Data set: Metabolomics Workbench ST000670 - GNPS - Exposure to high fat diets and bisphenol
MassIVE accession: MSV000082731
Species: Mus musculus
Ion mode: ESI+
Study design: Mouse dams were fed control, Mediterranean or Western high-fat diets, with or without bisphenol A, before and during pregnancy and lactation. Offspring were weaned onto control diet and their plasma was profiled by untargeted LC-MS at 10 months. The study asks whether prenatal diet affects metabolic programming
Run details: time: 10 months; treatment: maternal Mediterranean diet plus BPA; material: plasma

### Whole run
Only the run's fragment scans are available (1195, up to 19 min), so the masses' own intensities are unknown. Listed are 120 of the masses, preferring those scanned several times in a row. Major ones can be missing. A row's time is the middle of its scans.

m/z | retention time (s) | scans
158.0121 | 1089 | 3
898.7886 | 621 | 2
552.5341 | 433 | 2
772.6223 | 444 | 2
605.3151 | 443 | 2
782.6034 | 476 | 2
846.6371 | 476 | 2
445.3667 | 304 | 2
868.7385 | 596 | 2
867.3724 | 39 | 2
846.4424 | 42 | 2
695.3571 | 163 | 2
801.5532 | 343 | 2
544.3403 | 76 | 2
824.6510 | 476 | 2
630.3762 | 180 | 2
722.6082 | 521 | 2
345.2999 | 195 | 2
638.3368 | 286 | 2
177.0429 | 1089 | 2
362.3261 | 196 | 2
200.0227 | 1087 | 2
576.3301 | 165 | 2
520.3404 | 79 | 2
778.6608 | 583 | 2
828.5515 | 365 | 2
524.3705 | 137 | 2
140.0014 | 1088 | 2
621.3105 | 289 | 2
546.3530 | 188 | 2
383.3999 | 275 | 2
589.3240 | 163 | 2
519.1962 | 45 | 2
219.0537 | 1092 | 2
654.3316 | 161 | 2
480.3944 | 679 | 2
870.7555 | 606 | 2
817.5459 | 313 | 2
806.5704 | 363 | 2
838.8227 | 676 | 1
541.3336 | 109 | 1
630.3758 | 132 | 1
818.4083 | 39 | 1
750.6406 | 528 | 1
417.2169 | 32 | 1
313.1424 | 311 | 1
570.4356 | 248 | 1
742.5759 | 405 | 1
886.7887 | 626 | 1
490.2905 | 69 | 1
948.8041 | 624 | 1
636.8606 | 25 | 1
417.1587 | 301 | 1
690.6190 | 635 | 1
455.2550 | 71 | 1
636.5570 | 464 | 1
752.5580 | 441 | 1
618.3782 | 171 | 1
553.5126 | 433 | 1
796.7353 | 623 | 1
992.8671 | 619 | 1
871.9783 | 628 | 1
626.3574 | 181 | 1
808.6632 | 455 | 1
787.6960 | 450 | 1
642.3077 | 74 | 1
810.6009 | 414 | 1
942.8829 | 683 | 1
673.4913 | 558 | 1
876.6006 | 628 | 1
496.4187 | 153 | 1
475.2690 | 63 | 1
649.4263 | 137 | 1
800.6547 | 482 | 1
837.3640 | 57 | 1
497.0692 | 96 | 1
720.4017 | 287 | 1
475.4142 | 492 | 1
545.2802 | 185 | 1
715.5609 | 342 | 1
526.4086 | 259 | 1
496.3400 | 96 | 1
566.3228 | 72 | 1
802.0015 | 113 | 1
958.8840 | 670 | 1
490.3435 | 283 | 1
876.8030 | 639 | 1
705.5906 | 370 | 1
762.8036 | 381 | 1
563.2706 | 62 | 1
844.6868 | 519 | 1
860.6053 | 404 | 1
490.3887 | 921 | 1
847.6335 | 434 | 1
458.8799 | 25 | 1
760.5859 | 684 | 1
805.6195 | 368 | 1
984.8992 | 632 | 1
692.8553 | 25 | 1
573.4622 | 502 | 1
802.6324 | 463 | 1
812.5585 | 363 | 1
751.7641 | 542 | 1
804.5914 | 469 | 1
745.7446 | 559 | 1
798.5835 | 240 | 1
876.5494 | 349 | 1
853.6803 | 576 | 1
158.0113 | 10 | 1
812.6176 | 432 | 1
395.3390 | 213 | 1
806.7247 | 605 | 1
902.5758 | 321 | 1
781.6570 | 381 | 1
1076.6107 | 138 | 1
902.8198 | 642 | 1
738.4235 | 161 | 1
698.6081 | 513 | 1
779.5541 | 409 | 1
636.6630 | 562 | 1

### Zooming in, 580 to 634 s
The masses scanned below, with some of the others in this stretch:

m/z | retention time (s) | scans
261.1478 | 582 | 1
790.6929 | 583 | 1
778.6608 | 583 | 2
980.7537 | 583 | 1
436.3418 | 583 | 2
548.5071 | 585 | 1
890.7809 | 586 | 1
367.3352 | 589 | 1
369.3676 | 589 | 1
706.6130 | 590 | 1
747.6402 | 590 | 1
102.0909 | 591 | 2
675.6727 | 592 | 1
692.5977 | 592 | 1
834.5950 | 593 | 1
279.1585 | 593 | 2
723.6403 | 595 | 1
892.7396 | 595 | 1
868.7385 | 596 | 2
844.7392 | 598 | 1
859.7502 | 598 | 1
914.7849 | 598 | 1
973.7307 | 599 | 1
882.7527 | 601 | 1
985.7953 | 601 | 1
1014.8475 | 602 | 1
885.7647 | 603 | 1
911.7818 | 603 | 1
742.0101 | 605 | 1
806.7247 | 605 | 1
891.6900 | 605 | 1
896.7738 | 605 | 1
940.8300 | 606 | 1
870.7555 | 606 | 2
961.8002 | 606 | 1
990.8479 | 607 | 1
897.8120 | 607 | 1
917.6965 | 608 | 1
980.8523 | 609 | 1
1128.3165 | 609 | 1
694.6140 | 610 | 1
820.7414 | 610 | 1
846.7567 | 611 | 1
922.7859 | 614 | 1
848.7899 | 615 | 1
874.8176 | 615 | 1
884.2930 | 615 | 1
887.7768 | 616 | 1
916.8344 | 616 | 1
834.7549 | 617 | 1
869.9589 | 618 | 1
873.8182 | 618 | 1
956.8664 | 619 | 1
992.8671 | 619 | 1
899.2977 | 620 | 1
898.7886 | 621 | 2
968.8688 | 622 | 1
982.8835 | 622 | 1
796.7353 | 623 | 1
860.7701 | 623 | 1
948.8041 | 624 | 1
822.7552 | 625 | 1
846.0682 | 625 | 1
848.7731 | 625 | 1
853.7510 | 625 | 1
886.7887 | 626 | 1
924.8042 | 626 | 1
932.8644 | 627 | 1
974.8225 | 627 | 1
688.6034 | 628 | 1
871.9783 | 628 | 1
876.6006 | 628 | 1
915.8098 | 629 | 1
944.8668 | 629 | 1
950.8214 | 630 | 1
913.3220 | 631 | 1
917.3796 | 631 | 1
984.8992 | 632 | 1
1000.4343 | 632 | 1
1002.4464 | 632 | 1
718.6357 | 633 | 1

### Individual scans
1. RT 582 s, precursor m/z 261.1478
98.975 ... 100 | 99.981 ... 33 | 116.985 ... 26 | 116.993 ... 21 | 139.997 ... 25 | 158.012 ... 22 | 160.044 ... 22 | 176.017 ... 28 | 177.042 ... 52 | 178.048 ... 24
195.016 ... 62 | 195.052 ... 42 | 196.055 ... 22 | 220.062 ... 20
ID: Tentative composition C16H21O3+. This ion alone may not settle the call. Some main peaks are unassigned, so the spectrum may be mixed.

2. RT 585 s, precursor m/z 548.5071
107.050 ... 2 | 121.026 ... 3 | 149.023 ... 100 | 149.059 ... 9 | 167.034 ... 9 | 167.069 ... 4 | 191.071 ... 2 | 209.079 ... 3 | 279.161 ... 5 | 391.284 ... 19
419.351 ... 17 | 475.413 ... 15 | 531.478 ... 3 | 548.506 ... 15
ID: Ion formula C35H66NO3+; adduct and structure open.

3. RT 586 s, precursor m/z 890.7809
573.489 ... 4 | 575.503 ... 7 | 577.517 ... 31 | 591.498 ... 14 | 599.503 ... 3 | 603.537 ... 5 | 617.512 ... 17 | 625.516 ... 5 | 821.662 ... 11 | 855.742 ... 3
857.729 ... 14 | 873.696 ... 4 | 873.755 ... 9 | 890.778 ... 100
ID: Tentative composition C55H104NO7+.
Peak formulas, by exact mass:
- m/z 573.489 C37H65O4+
- m/z 575.503 C37H67O4+
- m/z 577.517 C37H69O4+
- m/z 591.498 C37H67O5+
- m/z 603.537 C39H71O4+
- m/z 617.512 C39H69O5+
- m/z 855.742 C55H99O6+ loss of H2O + NH3
- m/z 873.755 C55H101O7+ loss of NH3
- m/z 890.778 precursor

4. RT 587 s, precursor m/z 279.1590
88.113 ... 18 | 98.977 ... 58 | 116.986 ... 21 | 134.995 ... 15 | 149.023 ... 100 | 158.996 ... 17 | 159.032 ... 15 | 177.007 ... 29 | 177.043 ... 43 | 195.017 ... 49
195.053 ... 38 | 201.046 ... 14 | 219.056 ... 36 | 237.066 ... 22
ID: Likely formula C16H22O4 ([M+H]+, ion C16H23O4+). Some main peaks are unassigned, so the spectrum may be mixed.

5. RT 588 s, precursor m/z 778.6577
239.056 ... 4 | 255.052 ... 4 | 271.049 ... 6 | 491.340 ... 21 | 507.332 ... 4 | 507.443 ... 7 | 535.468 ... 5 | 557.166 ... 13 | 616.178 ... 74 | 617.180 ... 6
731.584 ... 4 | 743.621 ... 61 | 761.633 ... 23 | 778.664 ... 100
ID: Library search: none. No confident formula. Neutral losses: NH3 to 761.633, H2O + NH3 to 743.621.

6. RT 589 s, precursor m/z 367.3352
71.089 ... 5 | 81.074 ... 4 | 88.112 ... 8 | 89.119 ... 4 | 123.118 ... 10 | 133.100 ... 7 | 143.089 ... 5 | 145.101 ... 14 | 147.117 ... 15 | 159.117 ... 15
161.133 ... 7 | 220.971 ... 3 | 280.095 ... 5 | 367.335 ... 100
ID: Tentative composition C27H43+. (p = 0.76).
Peak formulas, by exact mass:
- m/z 123.118 C9H15+
- m/z 145.101 C11H13+
- m/z 147.117 C11H15+
- m/z 159.117 C12H15+
- m/z 161.133 C12H17+
- m/z 367.335 precursor

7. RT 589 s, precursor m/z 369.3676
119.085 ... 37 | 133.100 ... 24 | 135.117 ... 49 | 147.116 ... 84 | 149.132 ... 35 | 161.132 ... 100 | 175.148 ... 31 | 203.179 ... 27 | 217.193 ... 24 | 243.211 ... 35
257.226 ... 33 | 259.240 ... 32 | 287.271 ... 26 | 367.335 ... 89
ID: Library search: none. No confident formula. Low-mass fragments fit 161.132 C12H17+, 135.117 C10H15+.

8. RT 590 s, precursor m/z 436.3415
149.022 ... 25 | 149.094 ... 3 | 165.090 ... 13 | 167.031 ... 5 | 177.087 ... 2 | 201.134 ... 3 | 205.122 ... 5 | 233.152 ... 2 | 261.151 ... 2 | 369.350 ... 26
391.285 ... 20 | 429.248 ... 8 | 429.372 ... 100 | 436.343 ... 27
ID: Ion formula C26H46NO4+; adduct and structure open. This scan alone may not settle the call. Some main peaks are unassigned, so the spectrum may be mixed.

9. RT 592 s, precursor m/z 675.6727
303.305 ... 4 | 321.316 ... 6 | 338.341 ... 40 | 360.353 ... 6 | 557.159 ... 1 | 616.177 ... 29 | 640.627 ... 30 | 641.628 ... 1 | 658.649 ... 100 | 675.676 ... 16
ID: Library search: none. Candidate ion formulas, none certain: C44H87N2O2+ 0.72. Under C44H87N2O2+: fragment formulas: 658.649 C44H84NO2+, 338.341 C22H44NO+, 321.316 C22H41O+. Neutral losses: NH3 to 658.649.

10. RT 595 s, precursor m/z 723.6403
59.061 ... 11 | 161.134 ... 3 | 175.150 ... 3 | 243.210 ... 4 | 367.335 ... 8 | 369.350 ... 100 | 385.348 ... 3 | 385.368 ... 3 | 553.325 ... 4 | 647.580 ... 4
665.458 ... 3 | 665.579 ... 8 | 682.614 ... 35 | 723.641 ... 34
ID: Tentative composition C47H83N2O3+. This ion alone may not settle the call. (p = 0.85).
Peak formulas, by exact mass:
- m/z 59.061 C2H7N2+
- m/z 243.210 C18H27+
- m/z 367.335 C27H43+
- m/z 682.614 C45H80NO3+ loss of C2H3N
- m/z 723.641 precursor

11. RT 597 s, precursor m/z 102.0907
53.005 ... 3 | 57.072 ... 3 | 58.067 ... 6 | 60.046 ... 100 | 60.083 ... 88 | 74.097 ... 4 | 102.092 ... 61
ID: Tentative composition C5H12NO+.

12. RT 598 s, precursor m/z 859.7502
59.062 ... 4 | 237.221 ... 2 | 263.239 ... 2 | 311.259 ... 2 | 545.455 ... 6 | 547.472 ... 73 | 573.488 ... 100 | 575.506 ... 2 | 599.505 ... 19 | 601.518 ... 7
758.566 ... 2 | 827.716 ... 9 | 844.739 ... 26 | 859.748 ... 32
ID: Tentative composition C53H99N2O6+. This ion alone may not settle the call. (p = 0.85).
Peak formulas, by exact mass:
- m/z 547.472 C35H63O4+
- m/z 573.488 C37H65O4+
- m/z 599.505 C39H67O4+
- m/z 859.748 precursor

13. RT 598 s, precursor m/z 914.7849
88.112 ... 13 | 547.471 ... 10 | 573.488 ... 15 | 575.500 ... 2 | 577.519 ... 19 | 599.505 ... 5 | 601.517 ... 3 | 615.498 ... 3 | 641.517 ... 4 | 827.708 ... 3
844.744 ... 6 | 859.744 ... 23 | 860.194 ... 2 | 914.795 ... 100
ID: Tentative composition C57H104NO7+. This ion alone may not settle the call. (p = 0.53).
Peak formulas, by exact mass:
- m/z 88.112 C5H14N+
- m/z 547.471 C35H63O4+
- m/z 573.488 C37H65O4+
- m/z 575.500 C37H67O4+
- m/z 577.519 C37H69O4+
- m/z 599.505 C39H67O4+
- m/z 601.517 C39H69O4+
- m/z 615.498 C39H67O5+
- m/z 641.517 C41H69O5+
- m/z 827.708 C53H95O6+ loss of C4H9NO
- m/z 844.744 C53H98NO6+ loss of C4H6O
- m/z 859.744 C54H99O7+ loss of C3H5N

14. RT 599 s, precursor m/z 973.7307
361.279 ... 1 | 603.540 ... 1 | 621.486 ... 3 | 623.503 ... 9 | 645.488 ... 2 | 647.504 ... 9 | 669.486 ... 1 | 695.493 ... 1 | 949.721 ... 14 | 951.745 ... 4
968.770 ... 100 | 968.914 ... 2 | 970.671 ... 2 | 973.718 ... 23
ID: Tentative composition C63H98NaO6+. This scan alone may not settle the call.

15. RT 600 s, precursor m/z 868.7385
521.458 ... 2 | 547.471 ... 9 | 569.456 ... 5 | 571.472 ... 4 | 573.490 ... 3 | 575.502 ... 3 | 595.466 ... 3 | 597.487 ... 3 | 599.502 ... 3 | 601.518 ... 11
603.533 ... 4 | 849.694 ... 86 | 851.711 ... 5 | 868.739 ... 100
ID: Ion formula C55H98NO6+; adduct and structure open.

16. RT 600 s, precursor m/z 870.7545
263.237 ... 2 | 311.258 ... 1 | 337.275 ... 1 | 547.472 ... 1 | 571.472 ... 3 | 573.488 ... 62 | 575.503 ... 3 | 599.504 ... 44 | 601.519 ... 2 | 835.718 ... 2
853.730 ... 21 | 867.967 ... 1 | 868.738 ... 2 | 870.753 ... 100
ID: [M+NH4]+ of TG 52:5, C55H96O6 (rule-based lipid annotation).
Peak formulas, by exact mass:
- m/z 571.472 C37H63O4+
- m/z 573.488 C37H65O4+
- m/z 575.503 C37H67O4+
- m/z 599.504 C39H67O4+
- m/z 853.730 C55H97O6+ loss of NH3
- m/z 870.753 precursor

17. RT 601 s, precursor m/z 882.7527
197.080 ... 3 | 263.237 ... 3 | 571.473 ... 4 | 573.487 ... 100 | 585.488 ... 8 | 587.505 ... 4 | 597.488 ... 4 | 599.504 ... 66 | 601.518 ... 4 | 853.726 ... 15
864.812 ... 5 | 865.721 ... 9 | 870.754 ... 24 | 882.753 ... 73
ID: Tentative composition C56H100NO6+. (p = 0.90).
Peak formulas, by exact mass:
- m/z 573.487 C37H65O4+
- m/z 585.488 C38H65O4+
- m/z 587.505 C38H67O4+
- m/z 599.504 C39H67O4+
- m/z 853.726 C55H97O6+ loss of CH3N
- m/z 882.753 precursor

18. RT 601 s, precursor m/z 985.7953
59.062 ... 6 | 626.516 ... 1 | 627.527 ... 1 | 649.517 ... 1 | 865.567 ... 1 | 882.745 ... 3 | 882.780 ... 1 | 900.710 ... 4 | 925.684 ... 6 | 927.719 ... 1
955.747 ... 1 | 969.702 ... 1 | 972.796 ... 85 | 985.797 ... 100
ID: Ion formula C63H105N2O6+; adduct and structure open. This ion alone may not settle the call.

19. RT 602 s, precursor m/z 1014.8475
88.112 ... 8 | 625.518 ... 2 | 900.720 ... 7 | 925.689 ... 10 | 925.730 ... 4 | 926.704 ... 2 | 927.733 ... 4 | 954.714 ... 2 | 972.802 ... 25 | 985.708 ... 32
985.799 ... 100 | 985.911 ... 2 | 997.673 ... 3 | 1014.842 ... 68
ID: Tentative composition C66H112NO6+. This scan alone may not settle the call. Some main peaks are unassigned, so the spectrum may be mixed.

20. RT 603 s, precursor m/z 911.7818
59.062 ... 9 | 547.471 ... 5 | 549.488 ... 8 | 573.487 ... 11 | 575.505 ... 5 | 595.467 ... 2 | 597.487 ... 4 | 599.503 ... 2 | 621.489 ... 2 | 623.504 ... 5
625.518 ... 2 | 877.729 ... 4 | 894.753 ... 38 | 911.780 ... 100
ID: Tentative composition C57H103N2O6+. This ion alone may not settle the call. (p = 0.89).
Peak formulas, by exact mass:
- m/z 575.505 C37H67O4+
- m/z 595.467 C34H63N2O6+
- m/z 894.753 C57H100NO6+ loss of NH3
- m/z 911.780 precursor

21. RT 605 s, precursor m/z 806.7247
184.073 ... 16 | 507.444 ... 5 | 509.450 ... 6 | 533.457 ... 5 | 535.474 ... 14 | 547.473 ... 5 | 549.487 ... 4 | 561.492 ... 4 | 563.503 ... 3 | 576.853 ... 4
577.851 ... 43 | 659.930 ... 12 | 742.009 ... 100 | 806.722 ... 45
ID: Tentative composition C50H96NO6+.

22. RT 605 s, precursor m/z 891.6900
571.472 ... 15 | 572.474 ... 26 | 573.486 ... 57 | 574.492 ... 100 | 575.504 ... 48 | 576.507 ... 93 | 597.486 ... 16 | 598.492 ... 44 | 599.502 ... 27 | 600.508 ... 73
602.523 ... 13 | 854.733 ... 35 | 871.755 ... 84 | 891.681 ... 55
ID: Comes out with scan 16, and together they fit one molecule, C55H96O6, as [M+NH4]+ there and [M+K]+ here. So this ion is probably C55H96KO6+.
Peak formulas, by exact mass:
- m/z 571.472 C37H63O4+
- m/z 572.474 C39H65K+•
- m/z 573.486 C37H65O4+
- m/z 574.492 C39H67K+•
- m/z 575.504 C37H67O4+
- m/z 576.507 C39H69K+•
- m/z 598.492 C41H67K+•
- m/z 599.502 C39H67O4+
- m/z 602.523 C41H71K+•
- m/z 891.681 precursor

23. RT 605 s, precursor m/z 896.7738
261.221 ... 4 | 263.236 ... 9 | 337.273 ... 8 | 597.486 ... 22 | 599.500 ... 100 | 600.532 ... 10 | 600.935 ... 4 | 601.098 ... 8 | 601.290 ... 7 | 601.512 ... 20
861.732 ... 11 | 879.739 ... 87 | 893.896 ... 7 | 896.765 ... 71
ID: triacylglycerol; TG 54:6; C57H98O6; [M+NH4]+. Only the total of carbons and double bonds is known.
Peak formulas, by exact mass:
- m/z 261.221 C18H29O+
- m/z 263.236 C18H31O+
- m/z 337.273 C21H37O3+
- m/z 597.486 C39H65O4+
- m/z 861.732 C57H97O5+ loss of H2O + NH3
- m/z 879.739 C57H99O6+ loss of NH3
- m/z 896.765 precursor

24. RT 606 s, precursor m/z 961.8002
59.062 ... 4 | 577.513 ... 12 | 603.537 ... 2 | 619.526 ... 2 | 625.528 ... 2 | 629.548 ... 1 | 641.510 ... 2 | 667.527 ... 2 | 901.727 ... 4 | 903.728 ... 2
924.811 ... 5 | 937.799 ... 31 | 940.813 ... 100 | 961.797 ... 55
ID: Ion formula C61H105N2O6+; adduct and structure open. This ion alone may not settle the call.

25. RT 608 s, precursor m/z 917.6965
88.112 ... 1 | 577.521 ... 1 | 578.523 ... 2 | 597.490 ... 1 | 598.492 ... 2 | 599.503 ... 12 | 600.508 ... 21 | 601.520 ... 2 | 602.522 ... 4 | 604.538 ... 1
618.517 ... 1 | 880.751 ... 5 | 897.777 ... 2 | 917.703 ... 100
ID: Comes out with scan 23, and together they fit one molecule, C57H98O6, as [M+NH4]+ there and [M+K]+ here. So this ion is probably C57H98KO6+.
Peak formulas, by exact mass:
- m/z 577.521 C37H69O4+
- m/z 597.490 C39H65O4+
- m/z 598.492 C41H67K+•
- m/z 599.503 C39H67O4+
- m/z 600.508 C39H68O4+•
- m/z 601.520 C39H69O4+
- m/z 602.522 C41H71K+•
- m/z 917.703 precursor

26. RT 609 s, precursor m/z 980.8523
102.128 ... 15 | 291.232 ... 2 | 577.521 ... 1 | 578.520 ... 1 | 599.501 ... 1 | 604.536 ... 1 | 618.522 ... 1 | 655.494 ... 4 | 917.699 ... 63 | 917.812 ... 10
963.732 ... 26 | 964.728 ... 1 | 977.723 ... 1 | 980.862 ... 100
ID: Tentative composition C63H112NO6+. The selected precursor is its M+2 isotope peak.

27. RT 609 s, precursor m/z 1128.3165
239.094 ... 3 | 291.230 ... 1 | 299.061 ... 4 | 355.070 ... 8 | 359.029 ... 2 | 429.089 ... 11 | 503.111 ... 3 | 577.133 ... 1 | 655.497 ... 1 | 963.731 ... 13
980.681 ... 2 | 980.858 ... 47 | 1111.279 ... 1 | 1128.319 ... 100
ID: Reads as siloxane background ion. This scan alone may not settle the call. (p = 0.93)

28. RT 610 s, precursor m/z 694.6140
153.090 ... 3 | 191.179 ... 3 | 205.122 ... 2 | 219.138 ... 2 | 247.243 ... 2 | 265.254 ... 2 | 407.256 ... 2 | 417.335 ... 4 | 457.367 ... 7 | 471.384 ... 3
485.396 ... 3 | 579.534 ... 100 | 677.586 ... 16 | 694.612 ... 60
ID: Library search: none. Candidate ion formulas, none certain: C46H80NO3+ 0.90. If right, neutral C46H76O3, [M+NH4]+. Under C46H80NO3+: assigned product ions: 677.586 C46H77O3+, 457.367 C30H49O3+. Neutral losses: NH3 to 677.586.

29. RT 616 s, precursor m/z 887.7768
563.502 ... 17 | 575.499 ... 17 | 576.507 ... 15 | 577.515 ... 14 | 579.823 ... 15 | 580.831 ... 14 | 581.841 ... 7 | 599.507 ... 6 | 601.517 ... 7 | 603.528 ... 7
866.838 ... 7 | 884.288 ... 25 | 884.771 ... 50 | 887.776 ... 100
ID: Tentative composition C55H103N2O6+. This ion alone may not settle the call.

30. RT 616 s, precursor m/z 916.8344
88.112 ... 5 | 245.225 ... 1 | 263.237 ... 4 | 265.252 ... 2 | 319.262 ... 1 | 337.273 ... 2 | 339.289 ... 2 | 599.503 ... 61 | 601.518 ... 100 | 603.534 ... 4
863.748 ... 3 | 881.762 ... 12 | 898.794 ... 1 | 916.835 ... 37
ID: Tentative composition C58H110NO6+.
Peak formulas, by exact mass:
- m/z 601.518 C39H69O4+
- m/z 603.534 C39H71O4+
- m/z 916.835 precursor

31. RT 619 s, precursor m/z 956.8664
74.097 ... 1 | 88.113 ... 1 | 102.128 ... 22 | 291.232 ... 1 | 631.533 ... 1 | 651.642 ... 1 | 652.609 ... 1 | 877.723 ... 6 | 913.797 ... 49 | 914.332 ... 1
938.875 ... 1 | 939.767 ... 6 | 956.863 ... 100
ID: Tentative composition C61H114NO6+. This scan alone may not settle the call.

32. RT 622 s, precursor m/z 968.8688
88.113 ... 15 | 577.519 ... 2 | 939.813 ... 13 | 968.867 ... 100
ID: Tentative composition C62H114NO6+. This scan alone may not settle the call. (p = 0.77).
Peak formulas, by exact mass:
- m/z 577.519 C37H69O4+
- m/z 968.867 precursor

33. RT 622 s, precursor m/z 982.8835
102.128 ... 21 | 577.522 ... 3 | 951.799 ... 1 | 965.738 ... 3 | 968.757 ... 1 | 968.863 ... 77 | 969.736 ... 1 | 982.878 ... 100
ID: Tentative composition C63H116NO6+. (p = 0.77). Likely class: Glycerolipids. This scan alone may not settle the call.
Peak formulas, by exact mass:
- m/z 968.863 C62H114NO6+ loss of CH2
- m/z 982.878 precursor

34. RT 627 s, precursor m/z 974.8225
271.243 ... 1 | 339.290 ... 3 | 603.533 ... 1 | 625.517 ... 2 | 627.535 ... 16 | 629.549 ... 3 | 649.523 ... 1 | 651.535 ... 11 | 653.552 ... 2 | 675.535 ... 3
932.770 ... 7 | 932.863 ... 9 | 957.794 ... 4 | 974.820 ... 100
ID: Tentative composition C63H108NO6+. (p = 0.77).
Peak formulas, by exact mass:
- m/z 271.243 C20H31+
- m/z 339.290 C21H39O3+
- m/z 603.533 C39H71O4+
- m/z 625.517 C41H69O4+
- m/z 627.535 C41H71O4+
- m/z 629.549 C41H73O4+
- m/z 649.523 C43H69O4+
- m/z 651.535 C43H71O4+
- m/z 653.552 C43H73O4+
- m/z 675.535 C45H71O4+
- m/z 932.770 C60H102NO6+ loss of C3H6
- m/z 957.794 C63H105O6+ loss of NH3
- m/z 974.820 precursor

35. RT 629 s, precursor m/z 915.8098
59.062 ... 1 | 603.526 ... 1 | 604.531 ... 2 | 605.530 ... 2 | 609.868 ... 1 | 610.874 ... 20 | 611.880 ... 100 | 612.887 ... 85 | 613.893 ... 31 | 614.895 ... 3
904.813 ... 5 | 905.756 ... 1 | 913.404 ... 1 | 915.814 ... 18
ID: Tentative composition C57H107N2O6+. This ion alone may not settle the call. Some main peaks are unassigned, so the spectrum may be mixed.

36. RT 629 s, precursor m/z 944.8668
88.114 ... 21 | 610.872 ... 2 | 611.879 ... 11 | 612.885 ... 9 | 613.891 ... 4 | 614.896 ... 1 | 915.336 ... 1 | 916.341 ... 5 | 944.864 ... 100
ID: Ion formula C60H114NO6+; adduct and structure open. This scan alone may not settle the call.

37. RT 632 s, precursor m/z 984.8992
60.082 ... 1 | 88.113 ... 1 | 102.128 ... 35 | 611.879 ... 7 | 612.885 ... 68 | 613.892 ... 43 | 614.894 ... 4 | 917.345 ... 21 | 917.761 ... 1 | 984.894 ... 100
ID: Tentative composition C63H118NO6+. This scan alone may not settle the call.

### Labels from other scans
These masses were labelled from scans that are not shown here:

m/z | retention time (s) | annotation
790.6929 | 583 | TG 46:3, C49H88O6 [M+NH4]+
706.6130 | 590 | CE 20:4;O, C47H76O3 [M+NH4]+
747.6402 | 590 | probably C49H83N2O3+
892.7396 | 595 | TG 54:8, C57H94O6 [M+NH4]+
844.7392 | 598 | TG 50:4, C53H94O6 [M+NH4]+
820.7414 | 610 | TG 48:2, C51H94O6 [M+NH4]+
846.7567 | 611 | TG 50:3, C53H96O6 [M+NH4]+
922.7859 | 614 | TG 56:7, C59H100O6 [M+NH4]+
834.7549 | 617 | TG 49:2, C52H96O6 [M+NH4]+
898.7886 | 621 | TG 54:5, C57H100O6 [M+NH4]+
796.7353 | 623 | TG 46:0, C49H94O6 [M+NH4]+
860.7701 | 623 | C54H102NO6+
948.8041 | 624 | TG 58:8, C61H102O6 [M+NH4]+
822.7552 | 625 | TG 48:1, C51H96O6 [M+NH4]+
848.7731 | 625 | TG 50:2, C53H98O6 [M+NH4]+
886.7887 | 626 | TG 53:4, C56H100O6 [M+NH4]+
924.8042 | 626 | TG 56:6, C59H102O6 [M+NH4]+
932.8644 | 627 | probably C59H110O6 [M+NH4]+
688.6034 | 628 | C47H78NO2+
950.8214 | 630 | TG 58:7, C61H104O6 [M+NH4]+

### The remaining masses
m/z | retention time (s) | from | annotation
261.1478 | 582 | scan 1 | tentatively C16H21O3+ (the spectrum may be mixed)
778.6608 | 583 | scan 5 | unknown
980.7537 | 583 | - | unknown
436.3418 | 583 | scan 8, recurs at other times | probably C26H46NO4+ (the spectrum may be mixed) (perhaps background, or a peak's tail)
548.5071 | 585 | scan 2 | probably C35H66NO3+
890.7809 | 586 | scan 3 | tentatively C55H104NO7+
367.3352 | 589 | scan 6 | tentatively C27H43+
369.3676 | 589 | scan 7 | unknown
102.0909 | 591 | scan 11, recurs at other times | tentatively C5H12NO+ (perhaps background, or a peak's tail)
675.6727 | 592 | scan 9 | unknown
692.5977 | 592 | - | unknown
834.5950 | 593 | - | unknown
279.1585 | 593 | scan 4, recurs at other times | probably C16H22O4 [M+H]+ (the spectrum may be mixed) (perhaps background, or a peak's tail)
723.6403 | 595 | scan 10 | tentatively C47H83N2O3+
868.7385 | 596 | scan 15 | probably C55H98NO6+
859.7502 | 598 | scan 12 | tentatively C53H99N2O6+
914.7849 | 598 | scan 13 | tentatively C57H104NO7+
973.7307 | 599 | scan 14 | tentatively C63H98NaO6+
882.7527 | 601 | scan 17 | tentatively C56H100NO6+
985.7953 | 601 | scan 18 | probably C63H105N2O6+
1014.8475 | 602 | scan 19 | tentatively C66H112NO6+ (the spectrum may be mixed)
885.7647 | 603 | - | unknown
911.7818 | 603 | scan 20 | tentatively C57H103N2O6+
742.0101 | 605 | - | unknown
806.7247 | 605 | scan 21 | tentatively C50H96NO6+
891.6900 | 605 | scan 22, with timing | probably [M+K]+ of the molecule that gives 870.7555 (TG 52:5)
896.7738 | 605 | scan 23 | TG 54:6, C57H98O6 [M+NH4]+
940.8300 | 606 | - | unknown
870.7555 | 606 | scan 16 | TG 52:5, C55H96O6 [M+NH4]+
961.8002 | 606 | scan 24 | probably C61H105N2O6+
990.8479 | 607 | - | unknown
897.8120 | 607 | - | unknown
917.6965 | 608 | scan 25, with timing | probably [M+K]+ of the molecule that gives 896.7738 (TG 54:6)
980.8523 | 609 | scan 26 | perhaps an isotope peak of C63H112NO6+
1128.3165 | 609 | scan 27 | probably a siloxane background ion
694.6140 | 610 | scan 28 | unknown
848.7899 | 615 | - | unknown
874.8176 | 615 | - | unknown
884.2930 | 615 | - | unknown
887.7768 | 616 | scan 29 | tentatively C55H103N2O6+
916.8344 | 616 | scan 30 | tentatively C58H110NO6+
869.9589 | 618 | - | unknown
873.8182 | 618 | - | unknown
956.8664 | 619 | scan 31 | tentatively C61H114NO6+
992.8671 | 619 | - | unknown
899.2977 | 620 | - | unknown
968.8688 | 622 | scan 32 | tentatively C62H114NO6+
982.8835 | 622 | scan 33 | tentatively C63H116NO6+
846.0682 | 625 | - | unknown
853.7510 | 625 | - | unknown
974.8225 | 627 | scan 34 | tentatively C63H108NO6+
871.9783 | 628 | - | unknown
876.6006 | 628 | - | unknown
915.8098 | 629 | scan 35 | tentatively C57H107N2O6+ (the spectrum may be mixed)
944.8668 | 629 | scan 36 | probably C60H114NO6+
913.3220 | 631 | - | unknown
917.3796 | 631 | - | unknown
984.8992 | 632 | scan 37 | tentatively C63H118NO6+
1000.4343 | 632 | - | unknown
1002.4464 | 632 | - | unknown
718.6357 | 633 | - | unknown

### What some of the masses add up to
- At 605 s, 2 masses probably come from one molecule, TG 54:6 (C57H98O6): 896.7738 [M+NH4]+ and 917.6965 [M+K]+.
- At 606 s, 2 masses probably come from one molecule, TG 52:5 (C55H96O6): 870.7555 [M+NH4]+ and 891.6900 [M+K]+.